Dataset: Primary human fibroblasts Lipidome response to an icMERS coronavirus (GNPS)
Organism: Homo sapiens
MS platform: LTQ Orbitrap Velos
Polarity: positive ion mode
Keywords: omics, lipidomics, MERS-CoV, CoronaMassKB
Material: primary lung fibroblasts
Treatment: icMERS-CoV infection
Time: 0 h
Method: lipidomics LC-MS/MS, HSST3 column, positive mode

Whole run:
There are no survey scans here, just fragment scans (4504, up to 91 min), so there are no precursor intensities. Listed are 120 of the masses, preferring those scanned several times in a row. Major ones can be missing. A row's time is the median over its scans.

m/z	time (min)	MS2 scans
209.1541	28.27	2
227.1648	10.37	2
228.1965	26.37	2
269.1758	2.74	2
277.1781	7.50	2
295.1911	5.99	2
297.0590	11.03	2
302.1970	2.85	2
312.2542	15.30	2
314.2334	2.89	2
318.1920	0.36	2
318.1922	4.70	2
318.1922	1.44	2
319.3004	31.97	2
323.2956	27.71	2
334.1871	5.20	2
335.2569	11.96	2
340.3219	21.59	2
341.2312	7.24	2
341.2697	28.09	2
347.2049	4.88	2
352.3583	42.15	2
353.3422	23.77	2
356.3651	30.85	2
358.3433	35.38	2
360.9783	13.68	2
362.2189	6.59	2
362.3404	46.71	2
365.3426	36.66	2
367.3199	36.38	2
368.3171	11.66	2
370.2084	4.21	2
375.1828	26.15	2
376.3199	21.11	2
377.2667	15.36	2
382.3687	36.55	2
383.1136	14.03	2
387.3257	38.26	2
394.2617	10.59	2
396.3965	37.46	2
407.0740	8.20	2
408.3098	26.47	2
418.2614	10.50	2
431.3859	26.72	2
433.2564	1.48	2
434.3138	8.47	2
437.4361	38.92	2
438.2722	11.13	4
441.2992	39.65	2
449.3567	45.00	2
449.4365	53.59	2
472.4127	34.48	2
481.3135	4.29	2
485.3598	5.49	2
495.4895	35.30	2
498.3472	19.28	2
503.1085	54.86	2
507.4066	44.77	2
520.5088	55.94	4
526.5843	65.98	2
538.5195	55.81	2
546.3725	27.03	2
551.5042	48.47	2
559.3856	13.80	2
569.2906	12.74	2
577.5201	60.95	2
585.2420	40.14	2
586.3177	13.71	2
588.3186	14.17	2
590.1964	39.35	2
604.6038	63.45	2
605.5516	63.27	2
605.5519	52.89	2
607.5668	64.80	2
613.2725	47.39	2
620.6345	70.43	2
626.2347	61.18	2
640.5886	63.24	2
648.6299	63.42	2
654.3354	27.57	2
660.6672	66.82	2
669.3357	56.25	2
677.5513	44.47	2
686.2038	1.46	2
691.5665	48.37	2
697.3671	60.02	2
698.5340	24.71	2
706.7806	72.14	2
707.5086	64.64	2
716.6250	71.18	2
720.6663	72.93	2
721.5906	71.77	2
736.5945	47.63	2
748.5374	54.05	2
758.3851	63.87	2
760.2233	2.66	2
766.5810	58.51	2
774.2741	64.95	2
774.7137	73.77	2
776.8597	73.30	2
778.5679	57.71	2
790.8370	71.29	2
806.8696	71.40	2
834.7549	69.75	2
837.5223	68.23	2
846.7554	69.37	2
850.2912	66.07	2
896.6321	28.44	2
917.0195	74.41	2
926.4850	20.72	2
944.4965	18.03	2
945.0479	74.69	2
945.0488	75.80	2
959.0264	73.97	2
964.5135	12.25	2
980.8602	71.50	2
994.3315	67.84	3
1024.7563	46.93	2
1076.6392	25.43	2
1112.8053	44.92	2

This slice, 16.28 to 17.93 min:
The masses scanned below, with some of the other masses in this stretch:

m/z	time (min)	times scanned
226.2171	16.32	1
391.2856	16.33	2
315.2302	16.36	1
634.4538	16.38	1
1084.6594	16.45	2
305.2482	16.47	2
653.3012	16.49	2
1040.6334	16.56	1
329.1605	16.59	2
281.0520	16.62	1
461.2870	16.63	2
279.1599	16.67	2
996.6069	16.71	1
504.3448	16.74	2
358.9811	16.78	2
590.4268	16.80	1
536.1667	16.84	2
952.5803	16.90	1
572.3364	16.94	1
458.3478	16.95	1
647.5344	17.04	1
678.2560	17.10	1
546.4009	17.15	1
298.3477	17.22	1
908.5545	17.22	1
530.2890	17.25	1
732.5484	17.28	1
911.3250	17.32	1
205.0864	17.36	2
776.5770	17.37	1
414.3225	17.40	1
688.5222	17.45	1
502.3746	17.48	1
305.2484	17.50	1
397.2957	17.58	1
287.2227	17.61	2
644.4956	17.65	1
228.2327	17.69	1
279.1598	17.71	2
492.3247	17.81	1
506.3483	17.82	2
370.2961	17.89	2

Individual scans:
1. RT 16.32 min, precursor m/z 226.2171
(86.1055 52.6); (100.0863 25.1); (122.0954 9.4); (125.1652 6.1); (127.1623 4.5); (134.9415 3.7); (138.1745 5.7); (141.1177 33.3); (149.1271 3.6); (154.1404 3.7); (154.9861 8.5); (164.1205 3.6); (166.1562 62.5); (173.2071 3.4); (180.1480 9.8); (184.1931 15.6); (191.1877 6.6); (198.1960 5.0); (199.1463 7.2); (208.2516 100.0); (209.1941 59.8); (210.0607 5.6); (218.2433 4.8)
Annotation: Best ion formula, uncertain: C14H28NO+. This scan alone may not settle the call. Much of the strong signal is not assigned to this ion.

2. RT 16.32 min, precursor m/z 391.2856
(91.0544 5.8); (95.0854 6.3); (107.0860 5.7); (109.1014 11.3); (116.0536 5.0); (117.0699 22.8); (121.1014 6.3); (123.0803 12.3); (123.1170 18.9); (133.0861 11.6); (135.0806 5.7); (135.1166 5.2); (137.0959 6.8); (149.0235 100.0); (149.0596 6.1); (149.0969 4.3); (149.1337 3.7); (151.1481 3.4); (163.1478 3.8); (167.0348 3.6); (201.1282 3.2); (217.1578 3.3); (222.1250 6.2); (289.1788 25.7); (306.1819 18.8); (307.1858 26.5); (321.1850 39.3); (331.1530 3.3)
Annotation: Fragments: 289.1788 C18H25O3+, 149.0235 C8H5O3+, 117.0699 C9H9+. Best ion formula, uncertain: C24H39O4+. (p = 0.86).
Possible structures for C24H38O4 [M+H]+ (probability):
  Dioctyl Phthalate, CCCCCCCCOC(=O)c1ccccc1C(=O)OCCCCCCCC (0.05)
  CCCCCCCCCCOC(=O)c1ccccc1C(=O)OC(CC)C(C)C (0.04)
  CCCCCCCCCCOC(=O)c1ccccc1C(=O)OC(C)CC(C)C (0.04)
  CCCCCCC(C)OC(=O)c1ccccc1C(=O)OC(C)CCCCCC (0.04)
  something else (0.83)

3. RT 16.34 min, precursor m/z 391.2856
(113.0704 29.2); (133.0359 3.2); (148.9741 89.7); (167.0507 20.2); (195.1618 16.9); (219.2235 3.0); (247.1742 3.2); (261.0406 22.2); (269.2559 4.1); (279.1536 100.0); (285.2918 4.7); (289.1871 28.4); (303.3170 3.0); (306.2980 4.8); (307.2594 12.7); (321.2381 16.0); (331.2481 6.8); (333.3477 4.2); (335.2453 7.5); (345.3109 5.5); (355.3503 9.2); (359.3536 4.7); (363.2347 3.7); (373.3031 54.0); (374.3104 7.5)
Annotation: Best ion formula, uncertain: C24H39O4+. Much of the strong signal is not assigned to this ion.

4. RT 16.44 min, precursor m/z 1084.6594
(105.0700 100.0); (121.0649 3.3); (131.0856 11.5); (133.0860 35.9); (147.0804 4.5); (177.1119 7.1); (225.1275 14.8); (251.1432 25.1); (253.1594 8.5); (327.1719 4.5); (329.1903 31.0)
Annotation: Fragments with one fitting formula: 131.0856 C10H11+, 105.0700 C8H9+.

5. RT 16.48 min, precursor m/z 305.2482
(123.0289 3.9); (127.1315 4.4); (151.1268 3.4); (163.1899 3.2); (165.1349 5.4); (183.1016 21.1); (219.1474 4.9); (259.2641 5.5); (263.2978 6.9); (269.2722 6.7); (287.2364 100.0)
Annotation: Precursor loses H2O to 287.2364. Likely formula C20H32O2 ([M+H]+, ion C20H33O2+). (p = 0.76).
Possible structures for C20H32O2 [M+H]+ (probability):
  mestanolone, CC12CCC(=O)CC1CCC1C2CCC2(C)C1CCC2(C)O (0.10)
  something else (0.90)

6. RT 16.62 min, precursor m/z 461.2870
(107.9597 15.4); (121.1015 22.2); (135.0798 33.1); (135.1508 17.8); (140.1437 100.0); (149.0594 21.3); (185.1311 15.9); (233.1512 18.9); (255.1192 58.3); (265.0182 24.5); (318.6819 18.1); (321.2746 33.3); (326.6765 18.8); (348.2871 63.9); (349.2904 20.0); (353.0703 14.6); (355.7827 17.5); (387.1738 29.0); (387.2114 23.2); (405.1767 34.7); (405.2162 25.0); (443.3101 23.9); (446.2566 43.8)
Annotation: Fragments with one fitting formula: 140.1437 C9H18N+, 121.1015 C9H13+.

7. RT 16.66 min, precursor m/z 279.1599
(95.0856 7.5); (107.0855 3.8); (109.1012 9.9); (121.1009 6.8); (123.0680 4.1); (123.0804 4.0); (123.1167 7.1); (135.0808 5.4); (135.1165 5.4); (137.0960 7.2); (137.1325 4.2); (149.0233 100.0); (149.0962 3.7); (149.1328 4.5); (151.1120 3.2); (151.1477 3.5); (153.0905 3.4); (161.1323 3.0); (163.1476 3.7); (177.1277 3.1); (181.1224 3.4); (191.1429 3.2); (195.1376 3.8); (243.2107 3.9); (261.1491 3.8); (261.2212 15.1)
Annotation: Assigned ions: 149.0233 C8H5O3+, 137.0960 C9H13O+, 123.1167 C9H15+, 121.1009 C9H13+, 109.1012 C8H13+, 95.0856 C7H11+. Likely formula C16H22O4 ([M+H]+, ion C16H23O4+). (p = 0.96). Likely class: Benzene and substituted derivatives.
Possible structures for C16H22O4 [M+H]+ (probability):
  Dibutyl phthalate, CCCCOC(=O)c1ccccc1C(=O)OCCCC (0.20)
  Diisobutyl phthalate, CC(C)COC(=O)c1ccccc1C(=O)OCC(C)C (0.11)
  MEHP, CCCCC(CC)COC(=O)c1ccccc1C(=O)O (0.06)
  Octyl hydrogen phthalate, CCCCCCCCOC(=O)c1ccccc1C(=O)O (0.04)
  something else (0.59)

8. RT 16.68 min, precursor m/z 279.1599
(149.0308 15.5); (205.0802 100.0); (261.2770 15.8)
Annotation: Best ion formula, uncertain: C16H23O4+. Much of the strong signal is not assigned to this ion.

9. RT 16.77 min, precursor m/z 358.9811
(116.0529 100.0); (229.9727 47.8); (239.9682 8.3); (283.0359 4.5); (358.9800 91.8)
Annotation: Reads as aluminium adduct ion (AlC15H8O7S+). (p = 0.62)

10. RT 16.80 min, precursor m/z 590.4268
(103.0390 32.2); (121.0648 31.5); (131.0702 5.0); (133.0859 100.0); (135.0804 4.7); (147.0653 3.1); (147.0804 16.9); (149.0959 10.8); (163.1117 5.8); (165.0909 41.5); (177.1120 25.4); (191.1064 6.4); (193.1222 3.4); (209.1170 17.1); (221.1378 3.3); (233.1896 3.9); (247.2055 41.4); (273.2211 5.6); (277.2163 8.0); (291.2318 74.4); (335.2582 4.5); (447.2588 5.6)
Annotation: Assigned product ions: 291.2318 C19H31O2+, 165.0909 C10H13O2+. Tentatively CCCCCCCCCc1ccc(OCCOCCOCCOCCOCCOCCOCCOCCO)cc1 or a related isomer (C31H56O9, [M+NH4]+). (p = 0.52).
Possible structures for C31H56O9 [M+NH4]+ (probability):
  CCCCCCCCCc1ccc(OCCOCCOCCOCCOCCOCCOCCOCCO)cc1 (0.17)
  CCCCCCC(C)(C)c1ccc(OCCOCCOCCOCCOCCOCCOCCOCCO)cc1 (0.11)
  something else (0.72)

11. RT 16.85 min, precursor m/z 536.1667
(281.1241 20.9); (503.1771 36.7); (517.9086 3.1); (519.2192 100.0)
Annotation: Reads as siloxane background ion. This scan alone may not settle the call. (p = 0.93)

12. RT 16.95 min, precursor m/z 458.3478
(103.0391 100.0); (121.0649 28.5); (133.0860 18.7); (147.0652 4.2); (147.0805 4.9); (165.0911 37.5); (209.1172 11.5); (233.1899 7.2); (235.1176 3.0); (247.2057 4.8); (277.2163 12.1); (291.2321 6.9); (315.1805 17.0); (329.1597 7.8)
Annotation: Tentatively CCCCCCC(C)(C)c1ccc(OCCOCCOCCOCCOCCO)cc1 or a related isomer (C25H44O6, [M+NH4]+). (p = 0.51). Likely class: Benzene and substituted derivatives.
Possible structures for C25H44O6 [M+NH4]+ (probability):
  CCCCCCC(C)(C)c1ccc(OCCOCCOCCOCCOCCO)cc1 (0.27)
  CCCCCCCCCc1ccc(OCCOCCOCCOCCOCCO)cc1 (0.16)
  something else (0.57)

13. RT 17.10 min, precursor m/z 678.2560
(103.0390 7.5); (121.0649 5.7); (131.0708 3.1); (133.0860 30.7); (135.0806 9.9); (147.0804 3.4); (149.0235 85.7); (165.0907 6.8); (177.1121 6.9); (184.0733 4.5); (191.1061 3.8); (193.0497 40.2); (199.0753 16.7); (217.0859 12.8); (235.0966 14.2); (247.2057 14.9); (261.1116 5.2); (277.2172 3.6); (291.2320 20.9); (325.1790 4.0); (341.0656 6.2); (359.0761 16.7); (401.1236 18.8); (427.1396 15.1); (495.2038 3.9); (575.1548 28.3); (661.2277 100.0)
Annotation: Precursor loses NH3 to 661.2277. Likely formula C36H36O12 ([M+NH4]+, ion C36H40NO12+). (p = 0.71).
Possible structures for C36H36O12 [M+NH4]+ (probability):
  CC1(C)COC(=O)c2ccc(cc2)C(=O)OCCOC(=O)c2ccc(cc2)C(=O)OCC(C)(C)COC(=O)c2ccc(cc2)C(=O)OC1 (in silico) (0.06)
  CC1(C)COC(=O)c2cccc(c2)C(=O)OCCOC(=O)c2cccc(c2)C(=O)OCC(C)(C)COC(=O)c2cccc(c2)C(=O)OC1 (in silico) (0.05)
  something else (0.89)

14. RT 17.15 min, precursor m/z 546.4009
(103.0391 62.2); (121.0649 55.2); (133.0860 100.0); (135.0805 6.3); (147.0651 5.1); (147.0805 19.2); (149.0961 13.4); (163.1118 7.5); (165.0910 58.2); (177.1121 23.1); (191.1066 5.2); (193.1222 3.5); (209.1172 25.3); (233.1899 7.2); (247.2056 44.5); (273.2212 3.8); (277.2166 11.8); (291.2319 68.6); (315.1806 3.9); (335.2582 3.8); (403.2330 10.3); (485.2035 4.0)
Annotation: Tentatively CCCCCCCCCc1ccc(OCCOCCOCCOCCOCCOCCOCCO)cc1 or a related isomer (C29H52O8, [M+NH4]+). (p = 0.51).
Possible structures for C29H52O8 [M+NH4]+ (probability):
  CCCCCCCCCc1ccc(OCCOCCOCCOCCOCCOCCOCCO)cc1 (0.13)
  CCCCCCC(C)(C)c1ccc(OCCOCCOCCOCCOCCOCCOCCO)cc1 (0.13)
  something else (0.74)

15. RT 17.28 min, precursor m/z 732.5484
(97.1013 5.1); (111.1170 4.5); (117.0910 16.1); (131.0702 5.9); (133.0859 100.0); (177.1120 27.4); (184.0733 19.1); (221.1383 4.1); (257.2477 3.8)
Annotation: Tentatively CCCCCCCCCCCCOCCOCCOCCOCCOCCOCCOCCOCCOCCOCCOCCOCCO or a related isomer (C36H74O13, [M+NH4]+). (p = 0.52). Likely class: Organooxygen compounds.
Possible structures for C36H74O13 [M+NH4]+ (probability):
  CCCCCCCCCCCCOCCOCCOCCOCCOCCOCCOCCOCCOCCOCCOCCOCCO (0.41)
  something else (0.59)

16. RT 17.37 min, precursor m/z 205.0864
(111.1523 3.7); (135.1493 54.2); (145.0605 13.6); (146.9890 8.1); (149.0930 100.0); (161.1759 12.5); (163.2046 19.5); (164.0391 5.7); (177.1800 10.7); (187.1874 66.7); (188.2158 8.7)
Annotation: Composition C12H13O3+; not identified further. This scan alone may not settle the call. Much of the strong signal is not assigned to this ion.

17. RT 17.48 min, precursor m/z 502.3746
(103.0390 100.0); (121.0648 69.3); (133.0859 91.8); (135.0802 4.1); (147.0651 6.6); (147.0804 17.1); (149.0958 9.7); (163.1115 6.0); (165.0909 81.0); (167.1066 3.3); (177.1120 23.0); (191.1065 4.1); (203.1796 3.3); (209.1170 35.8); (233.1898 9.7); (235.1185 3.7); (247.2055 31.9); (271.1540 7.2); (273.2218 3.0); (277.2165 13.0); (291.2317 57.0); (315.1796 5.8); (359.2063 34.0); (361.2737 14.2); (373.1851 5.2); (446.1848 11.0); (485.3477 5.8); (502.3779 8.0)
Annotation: Tentatively CCCCCCCCCc1ccc(OCCOCCOCCOCCOCCOCCO)cc1 or a related isomer (C27H48O7, [M+NH4]+). (p = 0.51).
Possible structures for C27H48O7 [M+NH4]+ (probability):
  CCCCCCCCCc1ccc(OCCOCCOCCOCCOCCOCCO)cc1 (0.12)
  CCCCCCC(C)(C)c1ccc(OCCOCCOCCOCCOCCOCCO)cc1 (0.09)
  something else (0.79)

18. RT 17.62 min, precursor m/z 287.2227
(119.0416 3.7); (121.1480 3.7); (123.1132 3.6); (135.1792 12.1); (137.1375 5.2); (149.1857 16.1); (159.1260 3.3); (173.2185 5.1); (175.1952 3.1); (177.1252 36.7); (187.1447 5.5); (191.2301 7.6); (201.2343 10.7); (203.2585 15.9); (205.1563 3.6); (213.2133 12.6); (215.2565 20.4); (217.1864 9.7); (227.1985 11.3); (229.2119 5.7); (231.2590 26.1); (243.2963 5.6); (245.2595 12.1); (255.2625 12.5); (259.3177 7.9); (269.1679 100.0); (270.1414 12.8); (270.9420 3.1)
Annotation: Best ion formula, uncertain: C16H31O4+. Much of the strong signal is not assigned to this ion.

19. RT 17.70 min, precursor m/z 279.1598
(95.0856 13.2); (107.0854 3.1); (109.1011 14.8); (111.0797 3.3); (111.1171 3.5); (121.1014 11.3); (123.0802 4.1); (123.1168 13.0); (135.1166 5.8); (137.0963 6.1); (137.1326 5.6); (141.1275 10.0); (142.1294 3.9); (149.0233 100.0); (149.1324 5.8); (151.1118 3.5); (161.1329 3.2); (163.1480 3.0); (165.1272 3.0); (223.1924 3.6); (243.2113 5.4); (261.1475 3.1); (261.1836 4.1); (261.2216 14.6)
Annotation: Peaks explained: 149.0233 C8H5O3+, 109.1011 C8H13+. Likely formula C16H22O4 ([M+H]+, ion C16H23O4+). (p = 0.96). Likely class: Benzene and substituted derivatives.
Possible structures for C16H22O4 [M+H]+ (probability):
  Dibutyl phthalate, CCCCOC(=O)c1ccccc1C(=O)OCCCC (0.20)
  Diisobutyl phthalate, CC(C)COC(=O)c1ccccc1C(=O)OCC(C)C (0.11)
  MEHP, CCCCC(CC)COC(=O)c1ccccc1C(=O)O (0.06)
  Octyl hydrogen phthalate, CCCCCCCCOC(=O)c1ccccc1C(=O)O (0.04)
  something else (0.59)

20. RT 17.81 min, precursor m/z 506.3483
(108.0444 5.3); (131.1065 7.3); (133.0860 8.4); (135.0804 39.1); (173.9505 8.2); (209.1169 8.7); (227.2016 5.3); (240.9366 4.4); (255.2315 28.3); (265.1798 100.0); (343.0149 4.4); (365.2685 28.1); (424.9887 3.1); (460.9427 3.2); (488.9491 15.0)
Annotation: Assigned product ions: 365.2685 C22H37O4+, 265.1798 C16H25O3+, 255.2315 C16H31O2+, 209.1169 C12H17O3+, 135.0804 C9H11O+, 131.1065 C7H15O2+. Tentatively CCCCOCC(O)COc1ccc(C(C)(C)c2ccc(OCC(O)COCCCC)cc2)cc1 or a related isomer (C29H44O6, [M+NH4]+). (p = 0.51).
Possible structures for C29H44O6 [M+NH4]+ (probability):
  CCCCOCC(O)COc1ccc(C(C)(C)c2ccc(OCC(O)COCCCC)cc2)cc1 (0.31)
  CC(C)COCC(O)COc1ccc(C(C)(C)c2ccc(OCC(O)COCC(C)C)cc2)cc1 (in silico) (0.04)
  something else (0.65)

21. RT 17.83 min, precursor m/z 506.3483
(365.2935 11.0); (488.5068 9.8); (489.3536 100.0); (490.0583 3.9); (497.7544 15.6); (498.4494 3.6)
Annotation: Best ion formula, uncertain: C29H48NO6+. This scan alone may not settle the call. Much of the strong signal is not assigned to this ion.

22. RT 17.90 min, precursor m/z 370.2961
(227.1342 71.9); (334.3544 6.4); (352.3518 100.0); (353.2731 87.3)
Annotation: Best ion formula, uncertain: C21H40NO4+. This scan alone may not settle the call. Much of the strong signal is not assigned to this ion.

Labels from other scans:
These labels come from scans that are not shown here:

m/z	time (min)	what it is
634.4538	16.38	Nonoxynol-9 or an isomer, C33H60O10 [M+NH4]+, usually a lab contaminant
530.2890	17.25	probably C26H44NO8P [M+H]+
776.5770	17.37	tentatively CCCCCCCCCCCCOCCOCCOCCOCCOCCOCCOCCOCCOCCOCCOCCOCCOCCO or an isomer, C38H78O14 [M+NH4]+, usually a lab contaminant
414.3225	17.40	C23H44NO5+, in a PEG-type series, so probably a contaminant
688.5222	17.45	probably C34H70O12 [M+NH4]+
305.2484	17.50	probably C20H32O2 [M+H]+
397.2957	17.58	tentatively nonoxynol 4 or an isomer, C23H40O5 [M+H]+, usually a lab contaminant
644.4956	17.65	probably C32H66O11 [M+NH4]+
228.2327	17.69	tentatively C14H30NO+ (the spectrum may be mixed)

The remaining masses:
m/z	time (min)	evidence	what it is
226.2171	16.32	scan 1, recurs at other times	tentatively C14H28NO+ (the spectrum may be mixed) (perhaps background, or a peak's tail)
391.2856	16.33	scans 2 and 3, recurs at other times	tentatively C24H39O4+ (perhaps background, or a peak's tail)
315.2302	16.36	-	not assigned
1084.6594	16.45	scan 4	not assigned
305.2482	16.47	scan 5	probably C20H32O2 [M+H]+
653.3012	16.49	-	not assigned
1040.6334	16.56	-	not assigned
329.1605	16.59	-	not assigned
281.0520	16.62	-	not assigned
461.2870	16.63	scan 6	not assigned
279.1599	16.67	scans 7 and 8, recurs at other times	probably C16H22O4 [M+H]+ (perhaps background, or a peak's tail)
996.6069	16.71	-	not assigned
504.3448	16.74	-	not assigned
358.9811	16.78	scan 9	probably an aluminium adduct ion
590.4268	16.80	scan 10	tentatively CCCCCCCCCc1ccc(OCCOCCOCCOCCOCCOCCOCCOCCO)cc1 or an isomer, C31H56O9 [M+NH4]+, usually a lab contaminant
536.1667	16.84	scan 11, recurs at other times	probably a siloxane background ion (perhaps background, or a peak's tail)
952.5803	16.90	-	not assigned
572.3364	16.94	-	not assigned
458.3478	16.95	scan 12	tentatively CCCCCCC(C)(C)c1ccc(OCCOCCOCCOCCOCCO)cc1 or an isomer, C25H44O6 [M+NH4]+, usually a lab contaminant
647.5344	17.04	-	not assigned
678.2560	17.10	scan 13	probably C36H36O12 [M+NH4]+
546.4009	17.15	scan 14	tentatively CCCCCCCCCc1ccc(OCCOCCOCCOCCOCCOCCOCCO)cc1 or an isomer, C29H52O8 [M+NH4]+, usually a lab contaminant
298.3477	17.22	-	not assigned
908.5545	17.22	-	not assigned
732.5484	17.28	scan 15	tentatively CCCCCCCCCCCCOCCOCCOCCOCCOCCOCCOCCOCCOCCOCCOCCOCCO or an isomer, C36H74O13 [M+NH4]+, usually a lab contaminant
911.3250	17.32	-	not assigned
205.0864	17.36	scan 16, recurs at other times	probably C12H13O3+ (the spectrum may be mixed) (perhaps background, or a peak's tail)
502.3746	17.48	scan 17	tentatively CCCCCCCCCc1ccc(OCCOCCOCCOCCOCCOCCO)cc1 or an isomer, C27H48O7 [M+NH4]+, usually a lab contaminant
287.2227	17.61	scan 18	tentatively C16H31O4+ (the spectrum may be mixed)
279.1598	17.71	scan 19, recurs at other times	probably C16H22O4 [M+H]+ (perhaps background, or a peak's tail)
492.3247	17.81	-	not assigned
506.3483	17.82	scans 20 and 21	tentatively CCCCOCC(O)COc1ccc(C(C)(C)c2ccc(OCC(O)COCCCC)cc2)cc1 or an isomer, C29H44O6 [M+NH4]+
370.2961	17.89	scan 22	tentatively C21H40NO4+ (the spectrum may be mixed), in a PEG-type series, so probably a contaminant